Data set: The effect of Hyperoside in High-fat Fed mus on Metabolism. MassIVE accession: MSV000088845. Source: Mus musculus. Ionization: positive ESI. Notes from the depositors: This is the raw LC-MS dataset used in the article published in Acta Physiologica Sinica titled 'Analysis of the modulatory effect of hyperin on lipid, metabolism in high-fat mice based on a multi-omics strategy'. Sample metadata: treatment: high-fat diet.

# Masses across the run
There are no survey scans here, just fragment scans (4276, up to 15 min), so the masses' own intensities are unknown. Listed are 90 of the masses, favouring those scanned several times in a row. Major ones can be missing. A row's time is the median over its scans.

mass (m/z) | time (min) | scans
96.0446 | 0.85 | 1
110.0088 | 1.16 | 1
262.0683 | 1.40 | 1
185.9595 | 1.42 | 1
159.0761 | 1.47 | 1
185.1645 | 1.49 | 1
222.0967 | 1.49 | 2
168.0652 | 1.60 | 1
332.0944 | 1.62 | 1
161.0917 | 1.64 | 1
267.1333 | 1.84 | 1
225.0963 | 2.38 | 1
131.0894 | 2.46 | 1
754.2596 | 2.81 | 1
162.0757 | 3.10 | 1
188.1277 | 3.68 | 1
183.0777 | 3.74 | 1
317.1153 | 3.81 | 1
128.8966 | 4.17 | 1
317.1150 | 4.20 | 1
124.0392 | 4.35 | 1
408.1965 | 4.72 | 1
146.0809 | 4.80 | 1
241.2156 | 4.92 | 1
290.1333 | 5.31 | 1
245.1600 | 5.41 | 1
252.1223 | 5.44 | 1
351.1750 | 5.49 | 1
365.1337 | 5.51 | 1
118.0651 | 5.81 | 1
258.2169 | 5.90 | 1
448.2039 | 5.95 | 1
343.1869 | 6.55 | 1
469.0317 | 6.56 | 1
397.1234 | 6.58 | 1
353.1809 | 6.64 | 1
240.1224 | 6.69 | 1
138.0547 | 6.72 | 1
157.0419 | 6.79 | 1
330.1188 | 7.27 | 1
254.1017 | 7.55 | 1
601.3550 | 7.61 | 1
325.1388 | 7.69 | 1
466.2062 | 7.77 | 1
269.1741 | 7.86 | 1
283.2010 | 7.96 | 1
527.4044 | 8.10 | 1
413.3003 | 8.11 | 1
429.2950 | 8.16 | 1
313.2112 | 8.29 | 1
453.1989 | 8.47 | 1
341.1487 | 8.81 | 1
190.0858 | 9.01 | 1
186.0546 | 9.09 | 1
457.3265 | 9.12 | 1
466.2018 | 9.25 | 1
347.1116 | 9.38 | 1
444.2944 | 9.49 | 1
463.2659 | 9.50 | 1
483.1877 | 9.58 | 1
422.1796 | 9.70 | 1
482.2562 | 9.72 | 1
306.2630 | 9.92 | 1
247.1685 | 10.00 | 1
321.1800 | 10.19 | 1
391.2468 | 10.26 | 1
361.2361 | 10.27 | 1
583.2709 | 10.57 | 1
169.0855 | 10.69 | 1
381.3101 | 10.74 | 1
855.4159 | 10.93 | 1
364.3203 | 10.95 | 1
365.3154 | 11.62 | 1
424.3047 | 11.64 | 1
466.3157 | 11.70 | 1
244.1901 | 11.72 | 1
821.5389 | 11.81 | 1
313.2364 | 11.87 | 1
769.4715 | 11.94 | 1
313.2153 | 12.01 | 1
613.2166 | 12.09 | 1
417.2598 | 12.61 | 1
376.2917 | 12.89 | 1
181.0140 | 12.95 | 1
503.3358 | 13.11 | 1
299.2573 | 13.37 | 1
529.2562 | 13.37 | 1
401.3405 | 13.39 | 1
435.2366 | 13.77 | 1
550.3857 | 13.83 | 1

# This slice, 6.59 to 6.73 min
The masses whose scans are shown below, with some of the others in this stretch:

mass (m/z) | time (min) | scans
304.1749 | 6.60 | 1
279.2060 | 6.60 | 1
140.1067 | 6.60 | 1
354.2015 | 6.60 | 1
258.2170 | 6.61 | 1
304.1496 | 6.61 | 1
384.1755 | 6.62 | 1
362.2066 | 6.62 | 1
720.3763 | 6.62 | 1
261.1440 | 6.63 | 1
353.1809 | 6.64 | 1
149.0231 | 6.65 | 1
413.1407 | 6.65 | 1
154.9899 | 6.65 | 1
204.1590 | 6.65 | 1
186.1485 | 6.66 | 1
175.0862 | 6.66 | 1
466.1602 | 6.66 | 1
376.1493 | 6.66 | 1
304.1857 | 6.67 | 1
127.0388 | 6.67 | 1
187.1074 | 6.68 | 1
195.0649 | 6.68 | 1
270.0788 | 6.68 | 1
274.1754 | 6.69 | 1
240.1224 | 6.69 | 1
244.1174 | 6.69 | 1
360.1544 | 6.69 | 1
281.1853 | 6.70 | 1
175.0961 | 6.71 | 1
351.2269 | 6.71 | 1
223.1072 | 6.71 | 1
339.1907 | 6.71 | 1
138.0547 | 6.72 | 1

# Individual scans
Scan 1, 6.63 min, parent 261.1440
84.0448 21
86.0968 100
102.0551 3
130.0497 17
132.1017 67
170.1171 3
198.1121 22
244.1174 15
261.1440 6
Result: Putatively gamma-Glutamylleucine (C11H20N2O5, [M+H]+): CC(C)CC(NC(=O)CCC(N)C(=O)O)C(=O)O No standard was run, so an isomer is possible.
Peak formulas, by exact mass: 84.0448: C4H6NO+ | 86.0968: C5H12N+ | 102.0551: C4H8NO2+ | 130.0497: C5H8NO3+ | 132.1017: C6H14NO2+ | 170.1171: C9H16NO2+ | 198.1121: C10H16NO3+ | 244.1174: C11H18NO5+ | 261.1440: precursor

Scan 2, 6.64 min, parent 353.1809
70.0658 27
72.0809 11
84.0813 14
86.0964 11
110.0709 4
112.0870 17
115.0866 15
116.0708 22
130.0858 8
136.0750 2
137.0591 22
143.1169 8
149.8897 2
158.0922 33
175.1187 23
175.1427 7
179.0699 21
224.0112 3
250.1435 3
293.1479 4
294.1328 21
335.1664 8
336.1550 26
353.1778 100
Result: Mass differences fit NH3 to 336.1550. By mass alone: 158.0922 C6H12N3O2+, 130.0858 C6H12NO2+, 116.0708 C5H10NO2+, 115.0866 C5H11N2O+, 112.0870 C5H10N3+, 110.0709 C5H8N3+, 86.0964 C5H12N+, 72.0809 C4H10N+. Commonly read as 86.0964 (leucine or isoleucine immonium), though other structures fit. No formula scored well. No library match.

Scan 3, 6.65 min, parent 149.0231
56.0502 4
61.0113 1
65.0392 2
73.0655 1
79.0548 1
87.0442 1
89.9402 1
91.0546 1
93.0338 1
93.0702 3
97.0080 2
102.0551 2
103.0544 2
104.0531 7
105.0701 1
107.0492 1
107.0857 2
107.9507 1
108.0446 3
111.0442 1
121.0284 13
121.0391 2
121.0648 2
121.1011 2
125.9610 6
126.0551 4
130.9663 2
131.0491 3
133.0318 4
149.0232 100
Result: Ion formula C8H5O3+; adduct and structure open.

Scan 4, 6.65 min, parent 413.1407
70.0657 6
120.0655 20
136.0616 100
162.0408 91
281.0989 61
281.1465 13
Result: [M+H]+ of N6-Threonylcarbamoyladenosine (C15H20N6O8); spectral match. OC(=O)C(NC(=O)Nc1ncnc2c1ncn2C1OC(CO)C(O)C1O)C(C)O.
Peak formulas, by exact mass: 120.0655: C4H10NO3+ from *NC(C(=O)O)C(C)O | 136.0616: C5H6N5+ protonated adenine | 162.0408: C6H4N5O+ | 281.0989: C10H13N6O4+ from *n1cnc2c(NC(=O)NC(C(=O)O)C(C)O)ncnc21

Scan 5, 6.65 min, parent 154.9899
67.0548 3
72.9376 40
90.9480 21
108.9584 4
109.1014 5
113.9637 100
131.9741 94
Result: Reads as inorganic or metal-containing ion.

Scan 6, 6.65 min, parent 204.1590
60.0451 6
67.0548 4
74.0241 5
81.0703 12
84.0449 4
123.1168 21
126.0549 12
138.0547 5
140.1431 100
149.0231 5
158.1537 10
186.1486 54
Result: C10H22NO3+; most likely C10H21NO3 as [M+H]+. No structure assigned.
Structure candidates for C10H21NO3 [M+H]+, most likely first: CC(O)CCCCCCC(N)C(=O)O (in silico): 0.09 | 2-amino-3-hydroxydecanoic acid, CCCCCCCC(O)C(N)C(=O)O: 0.07 | CCCCCCC(O)CC(N)C(=O)O (in silico): 0.03 | not listed: 0.81
Peak formulas, by exact mass: 60.0451: C2H6NO+ | 67.0548: C5H7+ | 74.0241: C2H4NO2+ | 81.0703: C6H9+ | 123.1168: C9H15+ | 140.1431: C9H18N+ | 158.1537: C9H20NO+ | 186.1486: C10H20NO2+

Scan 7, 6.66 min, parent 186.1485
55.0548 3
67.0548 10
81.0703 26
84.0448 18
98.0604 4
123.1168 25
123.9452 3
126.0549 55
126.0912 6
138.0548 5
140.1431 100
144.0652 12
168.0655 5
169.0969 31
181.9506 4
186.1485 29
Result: Elutes with scan 6, and together they fit one molecule, C10H21NO3, as [M+H]+ there and [M+H-H2O]+ here. The ion is then C10H20NO2+.
Structure candidates for C10H19NO2 [M+H]+, most likely first: 2-aminodec-4-enoic acid, CCCCCC=CCC(N)C(=O)O: 0.14 | 5-pentylpyrrolidine-2-carboxylic acid, CCCCCC1CCC(C(=O)O)N1: 0.09 | 6-butylpiperidine-2-carboxylic acid, CCCCC1CCCC(C(=O)O)N1: 0.04 | not listed: 0.73
Peak formulas, by exact mass: 67.0548: C5H7+ | 81.0703: C6H9+ | 84.0448: C4H6NO+ | 98.0604: C5H8NO+ | 123.1168: C9H15+ | 126.0912: C7H12NO+ | 140.1431: C9H18N+ | 186.1485: precursor

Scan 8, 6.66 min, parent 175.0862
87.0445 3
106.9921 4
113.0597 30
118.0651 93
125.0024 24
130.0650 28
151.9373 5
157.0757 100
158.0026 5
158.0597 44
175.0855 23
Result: C10H11N2O+; most likely C10H10N2O as [M+H]+. No structure assigned.
Structure candidates for C10H10N2O [M+H]+, most likely first: 2-amino-1-(1H-indol-3-yl)ethanone, NCC(=O)c1c[nH]c2ccccc12: 0.33 | not listed: 0.67
Peak formulas, by exact mass: 118.0651: C8H8N+ | 130.0650: C9H8N+ | 157.0757: C10H9N2+ | 158.0597: C10H8NO+ | 175.0855: precursor

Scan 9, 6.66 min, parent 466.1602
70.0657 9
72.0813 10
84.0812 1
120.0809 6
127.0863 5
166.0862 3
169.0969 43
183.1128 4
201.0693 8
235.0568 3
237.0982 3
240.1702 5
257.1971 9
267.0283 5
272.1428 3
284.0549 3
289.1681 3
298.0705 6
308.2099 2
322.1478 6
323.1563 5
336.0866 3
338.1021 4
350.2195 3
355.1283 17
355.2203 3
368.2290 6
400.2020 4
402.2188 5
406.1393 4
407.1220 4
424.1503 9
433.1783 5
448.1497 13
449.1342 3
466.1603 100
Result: Mass differences fit H2O to 448.1497, C2H2O to 424.1503. Formula candidates: C24H24N3O7+, score 0.78. The first would be C24H23N3O7 as [M+H]+. If C24H24N3O7+: fragment formulas: 449.1342 C24H21N2O7+, 448.1497 C24H22N3O6+, 424.1503 C22H22N3O6+, 406.1393 C22H20N3O5+, 355.1283 C19H19N2O5+, 338.1021 C19H16NO5+, 336.0866 C19H14NO5+, 298.0705 C16H12NO5+, 284.0549 C15H10NO5+, 272.1428 C20H18N+, 235.0568 C7H11N2O7+, 201.0693 C16H9+, 183.1128 C9H15N2O2+, 169.0969 C8H13N2O2+, 166.0862 C9H12NO2+, 127.0863 C6H11N2O+, 120.0809 C8H10N+, 72.0813 C4H10N+, 70.0657 C4H8N+. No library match.

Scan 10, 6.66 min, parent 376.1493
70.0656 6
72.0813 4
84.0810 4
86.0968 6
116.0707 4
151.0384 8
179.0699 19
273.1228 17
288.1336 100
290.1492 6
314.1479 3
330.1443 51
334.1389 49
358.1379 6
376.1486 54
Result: C18H22N3O6+; most likely C18H21N3O6 as [M+H]+. No structure assigned.
Peak formulas, by exact mass: 70.0656: C4H8N+ | 86.0968: C5H12N+ | 151.0384: C8H7O3+ | 179.0699: C10H11O3+ | 273.1228: C15H17N2O3+ | 288.1336: C15H18N3O3+ | 290.1492: C15H20N3O3+ | 330.1443: C17H20N3O4+ | 334.1389: C16H20N3O5+ | 376.1486: precursor

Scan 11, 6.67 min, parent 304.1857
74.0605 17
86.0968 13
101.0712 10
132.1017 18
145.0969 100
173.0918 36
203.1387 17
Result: C13H26N3O5+; most likely C13H25N3O5 as [M+H]+. No structure assigned.
Structure candidates for C13H25N3O5 [M+H]+, most likely first: Thr-Ala-Leu, CC(C)CC(NC(=O)C(C)NC(=O)C(N)C(C)O)C(=O)O: 0.10 | Thr-Ala-Ile, CCC(C)C(NC(=O)C(C)NC(=O)C(N)C(C)O)C(=O)O: 0.10 | not listed: 0.80
Peak formulas, by exact mass: 74.0605: C3H8NO+ | 86.0968: C5H12N+ | 101.0712: C4H9N2O+ | 132.1017: C6H14NO2+ | 145.0969: C6H13N2O2+ | 173.0918: C7H13N2O3+ | 203.1387: C9H19N2O3+

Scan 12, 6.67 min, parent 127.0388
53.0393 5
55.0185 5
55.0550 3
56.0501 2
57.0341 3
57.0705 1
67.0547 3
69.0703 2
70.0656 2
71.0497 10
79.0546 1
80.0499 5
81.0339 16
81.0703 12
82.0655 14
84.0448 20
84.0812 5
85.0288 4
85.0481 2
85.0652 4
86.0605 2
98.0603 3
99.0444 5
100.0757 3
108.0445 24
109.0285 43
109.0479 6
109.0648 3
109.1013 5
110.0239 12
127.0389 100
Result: Mass differences fit H2O to 109.0285, CO to 99.0444, CH2O2 to 81.0339, C2H2O3 to 53.0393. By mass alone: 109.0285 C6H5O2+, 99.0444 C5H7O2+, 85.0288 C4H5O2+, 81.0339 C5H5O+. No formula scored well. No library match.

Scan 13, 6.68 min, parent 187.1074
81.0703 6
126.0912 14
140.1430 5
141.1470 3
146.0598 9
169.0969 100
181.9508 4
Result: Tentative composition C8H15N2O3+. This spectrum alone may not be enough to confirm it.
Structure candidates for C8H14N2O3 [M+H]+, most likely first: 4-(5-methyl-2-oxoimidazolidin-4-yl)butanoic acid, CC1NC(=O)NC1CCCC(=O)O: 0.26 | 5-(2-oxoimidazolidin-4-yl)pentanoic acid, O=C(O)CCCCC1CNC(=O)N1: 0.03 | not listed: 0.71
Peak formulas, by exact mass: 81.0703: C6H9+ | 126.0912: C7H12NO+ | 169.0969: C8H13N2O2+

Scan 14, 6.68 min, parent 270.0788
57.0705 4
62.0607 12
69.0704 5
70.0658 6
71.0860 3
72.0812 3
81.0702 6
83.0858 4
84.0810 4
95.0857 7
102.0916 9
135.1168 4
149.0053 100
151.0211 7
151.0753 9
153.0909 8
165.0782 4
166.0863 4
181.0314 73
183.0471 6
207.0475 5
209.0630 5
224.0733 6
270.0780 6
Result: C12H16NO4S+; most likely C12H15NO4S as [M+H]+. No structure assigned.
Peak formulas, by exact mass: 57.0705: C4H9+ | 62.0607: C2H8NO+ | 69.0704: C5H9+ | 70.0658: C4H8N+ | 81.0702: C6H9+ | 84.0810: C5H10N+ | 95.0857: C7H11+ | 102.0916: C5H12NO+ | 135.1168: C10H15+ | 149.0053: C8H5OS+ | 151.0211: C8H7OS+ | 151.0753: C9H11O2+ | 153.0909: C9H13O2+ | 181.0314: C9H9O2S+ | 183.0471: C9H11O2S+ | 207.0475: C11H11O2S+ | 209.0630: C11H13O2S+ | 224.0733: C11H14NO2S+ | 270.0780: precursor

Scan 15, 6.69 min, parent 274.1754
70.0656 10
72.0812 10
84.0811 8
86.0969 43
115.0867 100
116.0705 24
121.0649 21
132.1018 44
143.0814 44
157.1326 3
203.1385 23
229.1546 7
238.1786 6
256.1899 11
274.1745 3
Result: C12H24N3O4+; most likely C12H23N3O4 as [M+H]+. No structure assigned.
Structure candidates for C12H23N3O4 [M+H]+, most likely first: Ala-Ala-Leu, CC(C)CC(NC(=O)C(C)NC(=O)C(C)N)C(=O)O: 0.19 | Ala-Ala-Ile, CCC(C)C(NC(=O)C(C)NC(=O)C(C)N)C(=O)O: 0.14 | not listed: 0.67
Peak formulas, by exact mass: 70.0656: C4H8N+ | 72.0812: C4H10N+ | 84.0811: C5H10N+ | 86.0969: C5H12N+ | 115.0867: C5H11N2O+ | 116.0705: C5H10NO2+ | 121.0649: C8H9O+ | 132.1018: C6H14NO2+ | 143.0814: C6H11N2O2+ | 203.1385: C9H19N2O3+ | 229.1546: C11H21N2O3+ | 274.1745: precursor

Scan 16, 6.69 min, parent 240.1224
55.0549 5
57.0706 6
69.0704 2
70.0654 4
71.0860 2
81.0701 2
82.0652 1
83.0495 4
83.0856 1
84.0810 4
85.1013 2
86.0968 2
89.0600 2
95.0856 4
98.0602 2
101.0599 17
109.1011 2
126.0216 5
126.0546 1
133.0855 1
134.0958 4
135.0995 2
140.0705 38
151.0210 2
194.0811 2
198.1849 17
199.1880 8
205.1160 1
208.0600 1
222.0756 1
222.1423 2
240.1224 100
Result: C12H18NO4+; most likely C12H17NO4 as [M+H]+. No structure assigned.
Peak formulas, by exact mass: 55.0549: C4H7+ | 57.0706: C4H9+ | 69.0704: C5H9+ | 70.0654: C4H8N+ | 71.0860: C5H11+ | 81.0701: C6H9+ | 83.0495: C5H7O+ | 84.0810: C5H10N+ | 85.1013: C6H13+ | 86.0968: C5H12N+ | 89.0600: C4H9O2+ | 95.0856: C7H11+ | 98.0602: C5H8NO+ | 101.0599: C5H9O2+ | 134.0958: C9H12N+ | 140.0705: C7H10NO2+ | 194.0811: C10H12NO3+ | 240.1224: precursor

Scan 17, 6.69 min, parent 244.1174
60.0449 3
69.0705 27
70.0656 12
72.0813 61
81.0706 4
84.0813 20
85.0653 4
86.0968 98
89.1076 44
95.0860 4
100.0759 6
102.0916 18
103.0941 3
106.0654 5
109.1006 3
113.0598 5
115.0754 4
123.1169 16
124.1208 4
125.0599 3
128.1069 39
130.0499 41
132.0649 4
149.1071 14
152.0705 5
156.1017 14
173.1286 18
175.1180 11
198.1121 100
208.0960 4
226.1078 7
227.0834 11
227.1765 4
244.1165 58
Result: Comes out with scan 1, and the two masses fit one molecule, C11H20N2O5, as [M+H]+ there and [M+H-NH3]+ here. That would make the ion C11H18NO5+.
Peak formulas, by exact mass: 69.0705: C5H9+ | 70.0656: C4H8N+ | 72.0813: C4H10N+ | 84.0813: C5H10N+ | 86.0968: C5H12N+ | 100.0759: C5H10NO+ | 102.0916: C5H12NO+ | 106.0654: C7H8N+ | 113.0598: C6H9O2+ | 123.1169: C9H15+ | 128.1069: C7H14NO+ | 130.0499: C5H8NO3+ | 152.0705: C8H10NO2+ | 156.1017: C8H14NO2+ | 198.1121: C10H16NO3+ | 226.1078: C11H16NO4+ | 244.1165: precursor

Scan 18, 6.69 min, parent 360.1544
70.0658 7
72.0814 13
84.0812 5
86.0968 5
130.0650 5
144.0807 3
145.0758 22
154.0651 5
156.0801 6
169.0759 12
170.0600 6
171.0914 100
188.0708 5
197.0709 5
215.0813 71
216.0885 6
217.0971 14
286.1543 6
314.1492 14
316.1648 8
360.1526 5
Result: C18H22N3O5+; most likely C18H21N3O5 as [M+H]+. No structure assigned.
Structure candidates for C18H21N3O5 [M+H]+, most likely first: CC(C)C(NC(=O)C1Cc2c([nH]c3ccccc23)C(C(=O)O)N1)C(=O)O (in silico): 0.10 | not listed: 0.90
Peak formulas, by exact mass: 70.0658: C4H8N+ | 72.0814: C4H10N+ | 84.0812: C5H10N+ | 86.0968: C5H12N+ | 130.0650: C9H8N+ | 145.0758: C9H9N2+ | 154.0651: C11H8N+ | 156.0801: C11H10N+ | 169.0759: C11H9N2+ | 170.0600: C11H8NO+ | 171.0914: C11H11N2+ | 188.0708: C11H10NO2+ | 197.0709: C12H9N2O+ | 215.0813: C12H11N2O2+ | 217.0971: C12H13N2O2+ | 286.1543: C16H20N3O2+ | 314.1492: C17H20N3O3+ | 316.1648: C17H22N3O3+ | 360.1526: precursor

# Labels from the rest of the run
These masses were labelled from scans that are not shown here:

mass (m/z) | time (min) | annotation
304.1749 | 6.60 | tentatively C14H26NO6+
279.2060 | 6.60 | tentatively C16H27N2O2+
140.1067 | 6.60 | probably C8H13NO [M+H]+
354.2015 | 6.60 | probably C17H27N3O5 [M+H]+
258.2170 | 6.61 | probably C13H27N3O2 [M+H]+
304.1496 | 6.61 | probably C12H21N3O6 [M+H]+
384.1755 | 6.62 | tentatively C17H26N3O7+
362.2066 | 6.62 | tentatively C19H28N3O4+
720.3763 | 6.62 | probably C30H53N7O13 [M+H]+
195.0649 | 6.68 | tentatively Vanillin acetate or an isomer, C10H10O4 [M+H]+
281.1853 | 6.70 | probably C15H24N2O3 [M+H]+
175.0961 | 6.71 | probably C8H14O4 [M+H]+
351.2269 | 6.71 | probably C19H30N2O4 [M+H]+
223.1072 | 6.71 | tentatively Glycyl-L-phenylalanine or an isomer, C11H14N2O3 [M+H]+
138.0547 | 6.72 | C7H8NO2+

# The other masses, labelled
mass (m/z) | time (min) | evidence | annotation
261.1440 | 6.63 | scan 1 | putatively gamma-Glutamylleucine or an isomer, C11H20N2O5 [M+H]+
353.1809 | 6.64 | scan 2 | unknown
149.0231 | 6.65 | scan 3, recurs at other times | probably C8H5O3+ (perhaps background, or a peak's tail)
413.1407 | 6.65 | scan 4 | putatively N6-Threonylcarbamoyladenosine, C15H20N6O8 [M+H]+
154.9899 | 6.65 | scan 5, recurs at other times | probably an inorganic or metal-containing ion (perhaps background, or a peak's tail)
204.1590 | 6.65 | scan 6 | probably C10H21NO3 [M+H]+
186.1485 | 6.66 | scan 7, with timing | probably [M+H-H2O]+ of the molecule that gives 204.1590 (C10H21NO3)
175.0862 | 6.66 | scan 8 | probably C10H10N2O [M+H]+
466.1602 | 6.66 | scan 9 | unknown
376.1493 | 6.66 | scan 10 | probably C18H21N3O6 [M+H]+
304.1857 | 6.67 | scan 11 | probably C13H25N3O5 [M+H]+
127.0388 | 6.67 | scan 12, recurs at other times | unknown (perhaps background, or a peak's tail)
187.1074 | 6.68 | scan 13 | tentatively C8H15N2O3+
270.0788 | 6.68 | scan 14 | probably C12H15NO4S [M+H]+
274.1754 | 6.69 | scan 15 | probably C12H23N3O4 [M+H]+
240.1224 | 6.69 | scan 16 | probably C12H17NO4 [M+H]+
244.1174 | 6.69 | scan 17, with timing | probably [M+H-NH3]+ of the molecule that gives 261.1440 (putatively gamma-Glutamylleucine or an isomer)
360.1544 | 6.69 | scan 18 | probably C18H21N3O5 [M+H]+
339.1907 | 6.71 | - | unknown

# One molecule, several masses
- At 6.63 min, 2 masses probably come from one molecule, putatively gamma-Glutamylleucine or an isomer (C11H20N2O5): 261.1440 [M+H]+ and 244.1174 [M+H-NH3]+.
- At 6.65 min, 2 masses probably come from one molecule, C10H21NO3: 204.1590 [M+H]+ and 186.1485 [M+H-H2O]+.